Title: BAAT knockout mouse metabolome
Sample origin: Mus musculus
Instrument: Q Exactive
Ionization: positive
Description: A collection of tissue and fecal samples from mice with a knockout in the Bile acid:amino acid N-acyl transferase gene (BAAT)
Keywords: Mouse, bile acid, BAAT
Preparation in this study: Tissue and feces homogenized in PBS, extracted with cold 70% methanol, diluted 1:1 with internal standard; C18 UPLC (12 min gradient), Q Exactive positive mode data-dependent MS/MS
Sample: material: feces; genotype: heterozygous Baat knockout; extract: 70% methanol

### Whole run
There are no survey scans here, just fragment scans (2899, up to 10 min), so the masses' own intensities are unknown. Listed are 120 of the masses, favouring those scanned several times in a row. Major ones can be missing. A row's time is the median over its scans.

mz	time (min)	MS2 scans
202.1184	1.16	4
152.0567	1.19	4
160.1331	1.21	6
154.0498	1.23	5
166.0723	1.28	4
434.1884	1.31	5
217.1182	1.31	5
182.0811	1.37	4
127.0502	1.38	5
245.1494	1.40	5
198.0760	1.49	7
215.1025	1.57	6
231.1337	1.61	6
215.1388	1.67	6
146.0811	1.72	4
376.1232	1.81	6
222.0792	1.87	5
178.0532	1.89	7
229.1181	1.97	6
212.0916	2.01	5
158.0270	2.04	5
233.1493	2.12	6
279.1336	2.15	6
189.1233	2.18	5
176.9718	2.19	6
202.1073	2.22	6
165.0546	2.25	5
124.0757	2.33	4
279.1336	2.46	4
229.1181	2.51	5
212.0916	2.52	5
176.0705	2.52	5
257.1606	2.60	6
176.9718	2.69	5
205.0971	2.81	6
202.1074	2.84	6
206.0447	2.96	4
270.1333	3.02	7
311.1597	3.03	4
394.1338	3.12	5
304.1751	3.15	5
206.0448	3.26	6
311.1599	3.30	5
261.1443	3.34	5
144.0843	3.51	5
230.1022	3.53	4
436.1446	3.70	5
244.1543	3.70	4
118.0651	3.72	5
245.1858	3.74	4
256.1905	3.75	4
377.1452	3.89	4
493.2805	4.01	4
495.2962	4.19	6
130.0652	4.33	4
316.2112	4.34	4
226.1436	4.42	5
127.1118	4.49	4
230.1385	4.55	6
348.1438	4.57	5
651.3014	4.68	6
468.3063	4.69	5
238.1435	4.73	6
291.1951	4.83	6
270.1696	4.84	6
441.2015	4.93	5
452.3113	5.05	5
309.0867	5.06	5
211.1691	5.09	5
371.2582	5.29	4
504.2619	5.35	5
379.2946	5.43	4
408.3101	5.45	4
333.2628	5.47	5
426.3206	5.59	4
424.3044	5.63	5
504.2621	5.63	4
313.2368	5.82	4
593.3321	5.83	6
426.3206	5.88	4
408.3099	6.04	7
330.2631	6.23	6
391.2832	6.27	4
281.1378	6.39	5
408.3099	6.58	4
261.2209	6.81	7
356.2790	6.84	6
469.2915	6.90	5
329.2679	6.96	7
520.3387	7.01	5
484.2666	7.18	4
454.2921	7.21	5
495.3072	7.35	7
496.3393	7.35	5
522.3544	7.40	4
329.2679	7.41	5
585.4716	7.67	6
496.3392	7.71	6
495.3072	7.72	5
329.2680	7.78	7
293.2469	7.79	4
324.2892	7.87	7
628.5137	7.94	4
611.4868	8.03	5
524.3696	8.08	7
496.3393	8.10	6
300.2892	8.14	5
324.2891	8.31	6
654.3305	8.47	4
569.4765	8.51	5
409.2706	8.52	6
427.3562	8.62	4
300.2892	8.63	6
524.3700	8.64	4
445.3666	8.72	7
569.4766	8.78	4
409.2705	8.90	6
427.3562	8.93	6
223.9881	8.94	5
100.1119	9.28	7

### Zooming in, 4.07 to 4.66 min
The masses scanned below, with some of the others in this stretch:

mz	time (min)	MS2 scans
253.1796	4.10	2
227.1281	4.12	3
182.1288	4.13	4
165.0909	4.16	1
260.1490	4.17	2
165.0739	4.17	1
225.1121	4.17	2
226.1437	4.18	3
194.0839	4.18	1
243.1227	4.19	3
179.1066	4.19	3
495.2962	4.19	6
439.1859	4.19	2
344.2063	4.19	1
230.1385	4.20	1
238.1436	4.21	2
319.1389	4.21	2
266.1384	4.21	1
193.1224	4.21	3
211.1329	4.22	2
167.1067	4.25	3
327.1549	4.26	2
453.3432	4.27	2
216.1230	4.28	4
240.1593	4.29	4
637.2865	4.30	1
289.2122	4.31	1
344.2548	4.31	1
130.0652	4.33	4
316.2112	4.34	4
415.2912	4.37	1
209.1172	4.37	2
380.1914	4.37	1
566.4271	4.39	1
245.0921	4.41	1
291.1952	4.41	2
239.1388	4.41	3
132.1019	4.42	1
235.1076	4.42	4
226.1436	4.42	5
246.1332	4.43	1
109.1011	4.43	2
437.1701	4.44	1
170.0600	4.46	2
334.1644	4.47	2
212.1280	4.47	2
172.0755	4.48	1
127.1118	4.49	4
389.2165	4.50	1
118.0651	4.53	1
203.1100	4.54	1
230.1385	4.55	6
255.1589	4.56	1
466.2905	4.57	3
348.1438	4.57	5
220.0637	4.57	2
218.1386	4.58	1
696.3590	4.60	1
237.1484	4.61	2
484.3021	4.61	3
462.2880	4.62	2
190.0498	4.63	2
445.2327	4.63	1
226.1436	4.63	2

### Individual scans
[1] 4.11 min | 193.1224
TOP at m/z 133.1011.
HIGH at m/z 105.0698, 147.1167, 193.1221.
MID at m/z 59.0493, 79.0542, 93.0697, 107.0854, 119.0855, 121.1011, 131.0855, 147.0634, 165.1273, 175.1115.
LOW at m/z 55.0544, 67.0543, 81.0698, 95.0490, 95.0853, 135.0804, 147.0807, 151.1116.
The ion is C12H17O2+. (p = 1.00).
Fragment ions:
193.1221 C12H17O2+ (precursor)
175.1115 C12H15O+
165.1273 C11H17O+
147.1167 C11H15+
133.1011 C10H13+
131.0855 C10H11+
121.1011 C9H13+
119.0855 C9H11+
107.0854 C8H11+
105.0698 C8H9+
93.0697 C7H9+
79.0542 C6H7+
59.0493 C3H7O+

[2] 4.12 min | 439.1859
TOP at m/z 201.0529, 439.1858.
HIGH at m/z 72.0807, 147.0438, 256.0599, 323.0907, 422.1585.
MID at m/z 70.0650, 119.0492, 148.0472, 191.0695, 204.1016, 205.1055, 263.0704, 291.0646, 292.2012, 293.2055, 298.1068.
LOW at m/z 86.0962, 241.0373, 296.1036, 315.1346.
C24H27N2O6+; most likely C24H26N2O6 as [M+H]+. No structure assigned. This scan alone may not settle the call. (p = 0.76).
Fragment ions:
439.1858 C24H27N2O6+ (precursor)
422.1585 C24H24NO6+
323.0907 C19H15O5+
315.1346 C17H19N2O4+
298.1068 C17H16NO4+
291.0646 C18H11O4+
263.0704 C17H11O3+
256.0599 C14H10NO4+
204.1016 C12H14NO2+
191.0695 C11H11O3+
147.0438 C9H7O2+
119.0492 C8H7O+
86.0962 C5H12N+
72.0807 C4H10N+
70.0650 C4H8N+

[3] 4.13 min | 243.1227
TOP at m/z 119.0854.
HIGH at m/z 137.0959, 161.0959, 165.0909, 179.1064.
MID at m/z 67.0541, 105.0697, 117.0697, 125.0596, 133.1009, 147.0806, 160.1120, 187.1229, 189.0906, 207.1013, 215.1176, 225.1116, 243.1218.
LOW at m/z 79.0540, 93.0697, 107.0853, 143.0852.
The ion is C12H19O5+. (p = 1.00).
Fragment ions:
243.1218 C12H19O5+ (precursor)
225.1116 C12H17O4+
207.1013 C12H15O3+
189.0906 C12H13O2+
179.1064 C11H15O2+
165.0909 C10H13O2+
161.0959 C11H13O+
147.0806 C10H11O+
143.0852 C11H11+
137.0959 C9H13O+
133.1009 C10H13+
125.0596 C7H9O2+
119.0854 C9H11+
117.0697 C9H9+
107.0853 C8H11+
105.0697 C8H9+
93.0697 C7H9+
79.0540 C6H7+
67.0541 C5H7+

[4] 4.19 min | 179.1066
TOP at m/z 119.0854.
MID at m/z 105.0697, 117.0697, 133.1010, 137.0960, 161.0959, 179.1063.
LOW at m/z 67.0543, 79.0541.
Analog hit: 3-hydroxy-4,6-nonadienoic acid | CCC=CC=CC(O)CC(=O)O | [M+H-H2O]+ | delta +26.0157 | +C2H2. That gives C11H15O2+. Most simply C2H2 more (two carbons and a double bond), position undetermined. Treat the relationship as a lead only.
Fragment ions:
179.1063 C11H15O2+ (precursor)
161.0959 C11H13O+
137.0960 C9H13O+
133.1010 C10H13+
119.0854 C9H11+
117.0697 C9H9+
105.0697 C8H9+
79.0541 C6H7+
67.0543 C5H7+

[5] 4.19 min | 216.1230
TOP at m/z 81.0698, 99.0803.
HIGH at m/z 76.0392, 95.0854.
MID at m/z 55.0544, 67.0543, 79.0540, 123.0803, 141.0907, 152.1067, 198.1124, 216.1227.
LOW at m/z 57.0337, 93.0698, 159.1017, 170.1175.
C10H18NO4+; most likely C10H17NO4 as [M+H]+. No structure assigned. (p = 0.70). Likely class: Carboxylic acids and derivatives.
Structure candidates for C10H17NO4 [M+H]+, most likely first:
CC1CCCC(CC(=O)NCC(=O)O)O1 (in silico), p=0.09
2-[(2,4,5-trimethyloxolane-3-carbonyl)amino]acetic acid, CC1OC(C)C(C(=O)NCC(=O)O)C1C, p=0.03
other, p=0.88
Fragment ions:
216.1227 C10H18NO4+ (precursor)
198.1124 C10H16NO3+
170.1175 C9H16NO2+
152.1067 C9H14NO+
141.0907 C8H13O2+
123.0803 C8H11O+
99.0803 C6H11O+
95.0854 C7H11+
81.0698 C6H9+
79.0540 C6H7+
76.0392 C2H6NO2+
67.0543 C5H7+
55.0544 C4H7+

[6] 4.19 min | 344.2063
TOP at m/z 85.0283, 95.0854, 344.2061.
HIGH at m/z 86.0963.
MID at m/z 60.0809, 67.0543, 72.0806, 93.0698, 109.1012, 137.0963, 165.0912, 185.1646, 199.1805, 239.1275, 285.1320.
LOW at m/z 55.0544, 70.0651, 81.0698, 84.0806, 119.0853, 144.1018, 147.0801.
CAR 10:2;O2, C17H29NO6, [M+H]+; acylcarnitine by its class-specific fragments.
Fragment ions:
344.2061 C17H30NO6+ (precursor)
285.1320 C14H21O6+
239.1275 C13H19O4+
165.0912 C10H13O2+
137.0963 C9H13O+
119.0853 C9H11+
109.1012 C8H13+
95.0854 C7H11+
93.0698 C7H9+
86.0963 C5H12N+
85.0283 C4H5O2+
84.0806 C5H10N+
72.0806 C4H10N+
70.0651 C4H8N+
67.0543 C5H7+
60.0809 C3H10N+

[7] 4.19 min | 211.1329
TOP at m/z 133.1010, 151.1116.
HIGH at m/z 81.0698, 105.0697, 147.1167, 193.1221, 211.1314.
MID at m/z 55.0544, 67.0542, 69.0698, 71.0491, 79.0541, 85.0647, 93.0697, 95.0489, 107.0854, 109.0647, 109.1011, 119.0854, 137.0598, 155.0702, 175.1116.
Jasmonic acid, C12H18O3, [M+H]+, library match (level 2). SMILES CCC=CCC1C(=O)CCC1CC(=O)O. (Fatty Acyls).
Fragment ions:
211.1314 C12H19O3+ (precursor)
193.1221 C12H17O2+
175.1116 C12H15O+
155.0702 C8H11O3+
151.1116 C10H15O+
147.1167 C11H15+
137.0598 C8H9O2+
133.1010 C10H13+
119.0854 C9H11+
109.1011 C8H13+
109.0647 C7H9O+
107.0854 C8H11+
105.0697 C8H9+
95.0489 C6H7O+
93.0697 C7H9+
85.0647 C5H9O+
81.0698 C6H9+
79.0541 C6H7+
71.0491 C4H7O+
69.0698 C5H9+
67.0542 C5H7+
55.0544 C4H7+

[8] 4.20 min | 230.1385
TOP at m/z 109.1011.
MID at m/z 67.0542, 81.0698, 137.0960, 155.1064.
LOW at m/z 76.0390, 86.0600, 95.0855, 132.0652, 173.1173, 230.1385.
The ion is C11H20NO4+. (p = 0.99).
Fragment ions:
230.1385 C11H20NO4+ (precursor)
155.1064 C9H15O2+
137.0960 C9H13O+
109.1011 C8H13+
81.0698 C6H9+
67.0542 C5H7+

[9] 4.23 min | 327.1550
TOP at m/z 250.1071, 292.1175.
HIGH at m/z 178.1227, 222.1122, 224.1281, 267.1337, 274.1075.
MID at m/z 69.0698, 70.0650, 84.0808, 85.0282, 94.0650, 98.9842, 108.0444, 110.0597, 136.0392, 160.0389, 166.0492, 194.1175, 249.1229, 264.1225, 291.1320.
C15H23N2O6+; most likely C15H22N2O6 as [M+H]+. No structure assigned. (p = 0.85).
Fragment ions:
292.1175 C15H18NO5+
274.1075 C15H16NO4+
267.1337 C13H19N2O4+
264.1225 C14H18NO4+
250.1071 C13H16NO4+
249.1229 C13H17N2O3+
224.1281 C12H18NO3+
222.1122 C12H16NO3+
194.1175 C11H16NO2+
178.1227 C11H16NO+
166.0492 C8H8NO3+
160.0389 C9H6NO2+
136.0392 C7H6NO2+
110.0597 C6H8NO+
108.0444 C6H6NO+
94.0650 C6H8N+
85.0282 C4H5O2+
84.0808 C5H10N+
70.0650 C4H8N+
69.0698 C5H9+

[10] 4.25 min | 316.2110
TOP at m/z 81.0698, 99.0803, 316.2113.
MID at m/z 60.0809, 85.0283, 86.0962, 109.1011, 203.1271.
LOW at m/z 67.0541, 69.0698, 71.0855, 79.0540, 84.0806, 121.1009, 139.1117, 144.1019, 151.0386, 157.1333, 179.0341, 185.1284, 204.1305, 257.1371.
The ion is C16H30NO5+. This scan alone may not settle the call. (p = 0.96).
Fragment ions:
316.2113 C16H30NO5+ (precursor)
257.1371 C13H21O5+
203.1271 C10H19O4+
144.1019 C7H14NO2+
109.1011 C8H13+
99.0803 C6H11O+
86.0962 C5H12N+
85.0283 C4H5O2+
81.0698 C6H9+
79.0540 C6H7+
60.0809 C3H10N+

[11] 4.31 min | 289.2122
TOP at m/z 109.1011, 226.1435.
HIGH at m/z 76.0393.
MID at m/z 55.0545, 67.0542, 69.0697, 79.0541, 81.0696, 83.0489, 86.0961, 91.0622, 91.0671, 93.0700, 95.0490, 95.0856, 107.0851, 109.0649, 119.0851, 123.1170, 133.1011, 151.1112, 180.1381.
Small ions: 123.1170 C9H15+, 109.1011 C8H13+, 109.0649 C7H9O+, 107.0851 C8H11+, 95.0856 C7H11+, 95.0490 C6H7O+, 93.0700 C7H9+, 86.0961 C5H12N+, 83.0489 C5H7O+, 81.0696 C6H9+, 79.0541 C6H7+, 76.0393 C2H6NO2+, 69.0697 C5H9+, 67.0542 C5H7+, 55.0545 C4H7+. Candidate ion formulas, none certain: C14H29N2O4+ 0.32. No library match.

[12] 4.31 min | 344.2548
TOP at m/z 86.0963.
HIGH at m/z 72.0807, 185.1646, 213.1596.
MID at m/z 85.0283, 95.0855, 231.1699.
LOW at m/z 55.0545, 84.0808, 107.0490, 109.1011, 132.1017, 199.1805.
C17H34N3O4+; most likely C17H33N3O4 as [M+H]+. No structure assigned. (p = 0.97). Likely class: Polypeptides.
Structure candidates for C17H33N3O4 [M+H]+, most likely first:
Val-Ile-Ile, CCC(C)C(NC(=O)C(NC(=O)C(N)C(C)C)C(C)CC)C(=O)O, p=0.06
Val-Ile-Leu, CCC(C)C(NC(=O)C(N)C(C)C)C(=O)NC(CC(C)C)C(=O)O, p=0.04
Val-Leu-Ile, CCC(C)C(NC(=O)C(CC(C)C)NC(=O)C(N)C(C)C)C(=O)O, p=0.03
other, p=0.87
Fragment ions:
231.1699 C11H23N2O3+
213.1596 C11H21N2O2+
185.1646 C10H21N2O+
95.0855 C7H11+
86.0963 C5H12N+
85.0283 C4H5O2+
72.0807 C4H10N+
55.0545 C4H7+

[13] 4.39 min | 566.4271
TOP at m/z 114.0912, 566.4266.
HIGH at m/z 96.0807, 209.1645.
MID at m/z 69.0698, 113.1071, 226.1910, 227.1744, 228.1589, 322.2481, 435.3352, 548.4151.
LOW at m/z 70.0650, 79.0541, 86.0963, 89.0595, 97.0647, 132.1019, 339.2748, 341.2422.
[M+H]+ of C30H55N5O5; best candidate, uncertain: O=C1CCCCCNC(=O)CCCCCNC(=O)CCCCCNC(=O)CCCCCNC(=O)CCCCCN1. (p = 0.56).
Structure candidates for C30H55N5O5 [M+H]+, most likely first:
O=C1CCCCCNC(=O)CCCCCNC(=O)CCCCCNC(=O)CCCCCNC(=O)CCCCCN1, p=0.56
other, p=0.44
Fragment ions:
566.4266 C30H56N5O5+ (precursor)
548.4151 C30H54N5O4+
339.2748 C18H35N4O2+
322.2481 C18H32N3O2+
228.1589 C12H22NO3+
227.1744 C12H23N2O2+
226.1910 C12H24N3O+
209.1645 C12H21N2O+
114.0912 C6H12NO+
113.1071 C6H13N2+
96.0807 C6H10N+
79.0541 C6H7+
70.0650 C4H8N+
69.0698 C5H9+

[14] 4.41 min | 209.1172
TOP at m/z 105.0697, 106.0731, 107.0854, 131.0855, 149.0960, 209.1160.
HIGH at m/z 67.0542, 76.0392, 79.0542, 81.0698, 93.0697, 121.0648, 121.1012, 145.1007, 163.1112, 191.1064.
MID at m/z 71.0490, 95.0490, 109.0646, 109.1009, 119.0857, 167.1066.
Neutral losses: H2O to 191.1064, CH2O2 to 163.1112, C2H4O2 to 149.0960, CH2O2 + H2O to 145.1007. Small ions: 163.1112 C11H15O+, 149.0960 C10H13O+, 145.1007 C11H13+, 131.0855 C10H11+, 121.1012 C9H13+, 121.0648 C8H9O+, 119.0857 C9H11+, 109.1009 C8H13+, 109.0646 C7H9O+, 107.0854 C8H11+, 105.0697 C8H9+, 95.0490 C6H7O+, 93.0697 C7H9+, 81.0698 C6H9+, 79.0542 C6H7+, 71.0490 C4H7O+, 67.0542 C5H7+. Formula: undetermined. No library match.

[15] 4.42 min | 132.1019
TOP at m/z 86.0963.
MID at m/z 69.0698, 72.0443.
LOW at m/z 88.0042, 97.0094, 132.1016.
[M+H]+ of C6H13NO2; a weak lead is Leucine, CC(C)CC(N)C(=O)O or something close to it. (p = 0.68). Likely class: Carboxylic acids and derivatives.
Fragment ions:
132.1016 C6H14NO2+ (precursor)
86.0963 C5H12N+
72.0443 C3H6NO+
69.0698 C5H9+

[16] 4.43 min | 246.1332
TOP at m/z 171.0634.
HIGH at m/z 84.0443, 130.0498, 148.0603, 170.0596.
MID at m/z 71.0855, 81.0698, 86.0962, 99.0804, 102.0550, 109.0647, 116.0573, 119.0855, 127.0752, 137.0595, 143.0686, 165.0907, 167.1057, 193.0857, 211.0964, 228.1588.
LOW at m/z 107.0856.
C11H20NO5+; most likely C11H19NO5 as [M+H]+. No structure assigned. (p = 0.94). Likely class: Carboxylic acids and derivatives.
Fragment ions:
211.0964 C11H15O4+
193.0857 C11H13O3+
167.1057 C10H15O2+
165.0907 C10H13O2+
148.0603 C5H10NO4+
137.0595 C8H9O2+
130.0498 C5H8NO3+
127.0752 C7H11O2+
119.0855 C9H11+
109.0647 C7H9O+
102.0550 C4H8NO2+
99.0804 C6H11O+
86.0962 C5H12N+
84.0443 C4H6NO+
81.0698 C6H9+
71.0855 C5H11+

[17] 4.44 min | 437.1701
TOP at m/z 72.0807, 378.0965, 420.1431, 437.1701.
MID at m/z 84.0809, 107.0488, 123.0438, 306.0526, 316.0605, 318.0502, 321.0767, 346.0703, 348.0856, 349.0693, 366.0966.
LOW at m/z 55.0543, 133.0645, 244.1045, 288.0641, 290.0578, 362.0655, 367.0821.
C24H25N2O6+; most likely C24H24N2O6 as [M+H]+. No structure assigned. (p = 0.86).
Fragment ions:
437.1701 C24H25N2O6+ (precursor)
420.1431 C24H22NO6+
378.0965 C21H16NO6+
366.0966 C20H16NO6+
349.0693 C20H13O6+
348.0856 C20H14NO5+
306.0526 C18H10O5+•
123.0438 C7H7O2+
107.0488 C7H7O+
84.0809 C5H10N+
72.0807 C4H10N+

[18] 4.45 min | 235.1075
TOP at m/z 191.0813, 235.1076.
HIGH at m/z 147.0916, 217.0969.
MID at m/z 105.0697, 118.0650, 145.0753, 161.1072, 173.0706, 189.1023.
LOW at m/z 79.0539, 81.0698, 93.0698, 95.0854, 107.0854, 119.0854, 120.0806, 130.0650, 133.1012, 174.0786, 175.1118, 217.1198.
[M+H]+ of C12H14N2O3; best candidate, uncertain: 4-(2-hydroxyethyl)-6,7-dimethyl-1H-quinoxaline-2,3-dione, Cc1cc2[nH]c(=O)c(=O)n(CCO)c2cc1C. (p = 0.57).
Structure candidates for C12H14N2O3 [M+H]+, most likely first:
4-(2-hydroxyethyl)-6,7-dimethyl-1H-quinoxaline-2,3-dione, Cc1cc2[nH]c(=O)c(=O)n(CCO)c2cc1C, p=0.57
other, p=0.43
Fragment ions:
235.1076 C12H15N2O3+ (precursor)
217.0969 C12H13N2O2+
191.0813 C10H11N2O2+
189.1023 C11H13N2O+
173.0706 C10H9N2O+
161.1072 C10H13N2+
147.0916 C9H11N2+
145.0753 C9H9N2+
133.1012 C10H13+
130.0650 C9H8N+
120.0806 C8H10N+
119.0854 C9H11+
118.0650 C8H8N+
107.0854 C8H11+
105.0697 C8H9+
95.0854 C7H11+
93.0698 C7H9+
81.0698 C6H9+
79.0539 C6H7+

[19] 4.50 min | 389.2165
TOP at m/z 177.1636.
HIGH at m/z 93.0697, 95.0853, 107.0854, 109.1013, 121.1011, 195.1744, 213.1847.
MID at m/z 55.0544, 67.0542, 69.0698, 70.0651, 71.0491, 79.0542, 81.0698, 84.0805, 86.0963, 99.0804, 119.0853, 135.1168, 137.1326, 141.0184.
Neutral losses: C6H8O6 to 213.1847. Small ions: 141.0184 C6H5O4+, 137.1326 C10H17+, 135.1168 C10H15+, 121.1011 C9H13+, 119.0853 C9H11+, 109.1013 C8H13+, 107.0854 C8H11+, 99.0804 C6H11O+, 95.0853 C7H11+, 93.0697 C7H9+, 86.0963 C5H12N+, 84.0805 C5H10N+, 81.0698 C6H9+, 79.0542 C6H7+, 71.0491 C4H7O+, 70.0651 C4H8N+, 69.0698 C5H9+, 67.0542 C5H7+, 55.0544 C4H7+. Often a marker: 70.0651 (proline immonium); isomers are possible. Formula: undetermined. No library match.

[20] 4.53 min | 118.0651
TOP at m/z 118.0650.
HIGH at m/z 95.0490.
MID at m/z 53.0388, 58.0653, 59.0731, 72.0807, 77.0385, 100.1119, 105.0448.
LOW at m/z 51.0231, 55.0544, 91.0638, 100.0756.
The ion is C8H8N+.

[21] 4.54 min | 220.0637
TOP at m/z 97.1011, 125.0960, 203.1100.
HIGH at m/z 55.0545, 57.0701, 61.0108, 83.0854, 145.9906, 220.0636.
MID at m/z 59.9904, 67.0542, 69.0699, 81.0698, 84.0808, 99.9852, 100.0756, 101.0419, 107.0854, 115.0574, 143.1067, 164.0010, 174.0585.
C8H14NO4S+; most likely C8H13NO4S as [M+H]+. No structure assigned. This scan alone may not settle the call. (p = 0.91).
Fragment ions:
220.0636 C8H14NO4S+ (precursor)
174.0585 C7H12NO2S+
164.0010 C4H6NO4S+
145.9906 C4H4NO3S+
125.0960 C8H13O+
115.0574 C6H11S+
107.0854 C8H11+
101.0419 C5H9S+
100.0756 C5H10NO+
99.9852 C3H2NOS+
97.1011 C7H13+
84.0808 C5H10N+
83.0854 C6H11+
81.0698 C6H9+
69.0699 C5H9+
67.0542 C5H7+
61.0108 C2H5S+
59.9904 CH2NS+
57.0701 C4H9+
55.0545 C4H7+

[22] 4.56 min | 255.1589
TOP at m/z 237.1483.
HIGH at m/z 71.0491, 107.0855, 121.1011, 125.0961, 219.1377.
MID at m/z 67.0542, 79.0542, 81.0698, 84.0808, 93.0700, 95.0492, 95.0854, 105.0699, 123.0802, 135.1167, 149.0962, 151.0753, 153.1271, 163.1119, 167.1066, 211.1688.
Neutral losses: H2O to 237.1483, 2 H2O to 219.1377. Small ions: 167.1066 C10H15O2+, 163.1119 C11H15O+, 153.1271 C10H17O+, 149.0962 C10H13O+, 135.1167 C10H15+, 125.0961 C8H13O+, 123.0802 C8H11O+, 121.1011 C9H13+, 107.0855 C8H11+, 105.0699 C8H9+, 95.0854 C7H11+, 95.0492 C6H7O+, 93.0700 C7H9+, 84.0808 C5H10N+, 81.0698 C6H9+, 79.0542 C6H7+, 71.0491 C4H7O+, 67.0542 C5H7+. Formula: undetermined. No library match.

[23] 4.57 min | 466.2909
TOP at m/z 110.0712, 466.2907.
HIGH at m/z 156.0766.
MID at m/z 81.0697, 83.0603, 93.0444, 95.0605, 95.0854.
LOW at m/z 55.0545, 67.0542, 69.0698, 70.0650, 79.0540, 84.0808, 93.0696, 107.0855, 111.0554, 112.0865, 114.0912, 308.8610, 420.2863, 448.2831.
Best ion formula, uncertain: C24H40N3O6+. (p = 0.64). Likely class: Carboxylic acids and derivatives.
Fragment ions:
466.2907 C24H40N3O6+ (precursor)
420.2863 C23H38N3O4+
156.0766 C6H10N3O2+
110.0712 C5H8N3+
95.0854 C7H11+
95.0605 C5H7N2+
93.0696 C7H9+
93.0444 C5H5N2+
83.0603 C4H7N2+
81.0697 C6H9+
55.0545 C4H7+

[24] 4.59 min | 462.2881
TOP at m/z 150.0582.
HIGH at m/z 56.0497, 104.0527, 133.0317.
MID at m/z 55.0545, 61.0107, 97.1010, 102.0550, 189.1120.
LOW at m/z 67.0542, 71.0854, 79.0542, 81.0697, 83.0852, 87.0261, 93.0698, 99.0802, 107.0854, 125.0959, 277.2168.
Best ion formula, uncertain: C23H44NO6S+. (p = 0.72).
Fragment ions:
189.1120 C9H17O4+
150.0582 C5H12NO2S+
133.0317 C5H9O2S+
104.0527 C4H10NS+
102.0550 C4H8NO2+
97.1010 C7H13+
87.0261 C4H7S+
81.0697 C6H9+
61.0107 C2H5S+
56.0497 C3H6N+
55.0545 C4H7+

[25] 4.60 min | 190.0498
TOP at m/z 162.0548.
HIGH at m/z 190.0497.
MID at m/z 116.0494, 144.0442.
[M+H]+ of C10H7NO3, probably Kynurenic acid, O=C(O)c1cc(=O)c2ccccc2[nH]1. (p = 0.79). Likely class: Quinolines and derivatives.
Structure candidates for C10H7NO3 [M+H]+, most likely first:
Kynurenic acid, O=C(O)c1cc(=O)c2ccccc2[nH]1, p=0.79
8-hydroxy-2-quinolinecarboxylic acid, O=C(O)c1ccc2cccc(O)c2n1, p=0.05
other, p=0.16
Fragment ions:
190.0497 C10H8NO3+ (precursor)
162.0548 C9H8NO2+
144.0442 C9H6NO+
116.0494 C8H6N+

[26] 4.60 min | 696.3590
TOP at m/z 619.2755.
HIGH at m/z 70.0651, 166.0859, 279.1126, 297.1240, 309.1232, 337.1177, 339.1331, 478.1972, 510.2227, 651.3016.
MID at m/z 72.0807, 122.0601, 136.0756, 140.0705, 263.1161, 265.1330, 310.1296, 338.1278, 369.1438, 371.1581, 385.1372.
Neutral losses: C2H7N to 651.3016. Small ions: 140.0705 C7H10NO2+, 136.0756 C8H10NO+, 122.0601 C7H8NO+, 72.0807 C4H10N+, 70.0651 C4H8N+. Often a marker: 70.0651 (proline immonium); isomers are possible. Formula: undetermined. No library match.

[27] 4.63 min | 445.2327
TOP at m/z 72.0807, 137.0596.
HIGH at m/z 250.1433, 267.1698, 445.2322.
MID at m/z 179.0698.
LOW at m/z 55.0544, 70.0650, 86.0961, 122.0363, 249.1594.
[M+H]+ of C24H32N2O6; best candidate, uncertain: JBIR-94, COc1cc(CCC(=O)NCCCCNC(=O)CCc2ccc(O)c(OC)c2)ccc1O. (p = 0.69). Likely class: Phenols.
Structure candidates for C24H32N2O6 [M+H]+, most likely first:
JBIR-94, COc1cc(CCC(=O)NCCCCNC(=O)CCc2ccc(O)c(OC)c2)ccc1O, p=0.69
other, p=0.31
Fragment ions:
445.2322 C24H33N2O6+ (precursor)
267.1698 C14H23N2O3+
250.1433 C14H20NO3+
179.0698 C10H11O3+
137.0596 C8H9O2+
72.0807 C4H10N+

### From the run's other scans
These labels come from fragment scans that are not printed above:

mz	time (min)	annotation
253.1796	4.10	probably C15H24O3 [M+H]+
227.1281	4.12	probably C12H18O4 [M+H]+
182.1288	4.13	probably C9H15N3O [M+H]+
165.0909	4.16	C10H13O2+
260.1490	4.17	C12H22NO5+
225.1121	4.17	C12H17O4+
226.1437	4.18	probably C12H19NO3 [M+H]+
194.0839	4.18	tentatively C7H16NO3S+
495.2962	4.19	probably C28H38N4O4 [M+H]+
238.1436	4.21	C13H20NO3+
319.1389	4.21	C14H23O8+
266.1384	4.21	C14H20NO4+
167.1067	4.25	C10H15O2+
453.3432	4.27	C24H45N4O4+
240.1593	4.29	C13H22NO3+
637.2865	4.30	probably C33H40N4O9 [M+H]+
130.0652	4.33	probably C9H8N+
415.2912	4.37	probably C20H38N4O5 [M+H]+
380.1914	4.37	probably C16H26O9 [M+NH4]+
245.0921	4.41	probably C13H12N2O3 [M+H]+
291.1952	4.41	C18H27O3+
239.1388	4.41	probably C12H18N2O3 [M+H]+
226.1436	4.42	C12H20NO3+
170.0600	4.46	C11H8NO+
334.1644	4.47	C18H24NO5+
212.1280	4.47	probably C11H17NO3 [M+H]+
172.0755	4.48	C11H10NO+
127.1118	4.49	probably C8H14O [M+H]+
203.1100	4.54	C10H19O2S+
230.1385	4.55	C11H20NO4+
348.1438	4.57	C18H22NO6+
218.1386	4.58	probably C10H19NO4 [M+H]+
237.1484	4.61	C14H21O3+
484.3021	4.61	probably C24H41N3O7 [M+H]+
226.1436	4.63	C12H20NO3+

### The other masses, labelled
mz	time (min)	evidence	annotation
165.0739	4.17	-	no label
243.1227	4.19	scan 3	C12H19O5+
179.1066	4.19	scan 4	C11H15O2+
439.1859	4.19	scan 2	probably C24H26N2O6 [M+H]+
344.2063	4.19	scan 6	CAR 10:2;O2, C17H29NO6 [M+H]+
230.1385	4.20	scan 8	C11H20NO4+
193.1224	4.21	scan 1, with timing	probably [M+H-H2O]+ of the molecule that gives 211.1329 (putatively Jasmonic acid)
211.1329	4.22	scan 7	putatively Jasmonic acid, C12H18O3 [M+H]+
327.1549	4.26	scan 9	probably C15H22N2O6 [M+H]+
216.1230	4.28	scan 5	probably C10H17NO4 [M+H]+
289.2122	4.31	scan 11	no label
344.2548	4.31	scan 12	probably C17H33N3O4 [M+H]+
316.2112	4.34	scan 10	probably C16H30NO5+
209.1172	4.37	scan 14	no label
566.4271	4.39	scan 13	tentatively O=C1CCCCCNC(=O)CCCCCNC(=O)CCCCCNC(=O)CCCCCNC(=O)CCCCCN1, C30H55N5O5 [M+H]+, usually a lab contaminant
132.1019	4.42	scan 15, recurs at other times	tentatively Leucine or an isomer, C6H13NO2 [M+H]+ (perhaps background, or a peak's tail)
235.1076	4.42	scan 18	tentatively 4-(2-hydroxyethyl)-6,7-dimethyl-1H-quinoxaline-2,3-dione, C12H14N2O3 [M+H]+
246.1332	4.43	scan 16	probably C11H19NO5 [M+H]+
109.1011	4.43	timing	probably [M+H-H2O]+ of the molecule that gives 127.1118 (C8H14O)
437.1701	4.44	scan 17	probably C24H24N2O6 [M+H]+
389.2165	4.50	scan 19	no label
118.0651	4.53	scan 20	probably C8H8N+
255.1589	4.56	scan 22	no label
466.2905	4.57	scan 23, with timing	probably [M+H-H2O]+ of the molecule that gives 484.3021 (C24H41N3O7)
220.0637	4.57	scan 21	probably C8H13NO4S [M+H]+
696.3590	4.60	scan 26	no label
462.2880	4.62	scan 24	tentatively C23H44NO6S+
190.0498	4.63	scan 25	likely Kynurenic acid, C10H7NO3 [M+H]+
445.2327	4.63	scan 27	tentatively JBIR-94, C24H32N2O6 [M+H]+

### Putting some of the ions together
- At 4.22 min, 2 masses probably come from one molecule, putatively Jasmonic acid (C12H18O3): 211.1329 [M+H]+ and 193.1224 [M+H-H2O]+.
- At 4.49 min, 2 masses probably come from one molecule, C8H14O: 127.1118 [M+H]+ and 109.1011 [M+H-H2O]+.
- At 4.61 min, 2 masses probably come from one molecule, C24H41N3O7: 484.3021 [M+H]+ and 466.2905 [M+H-H2O]+.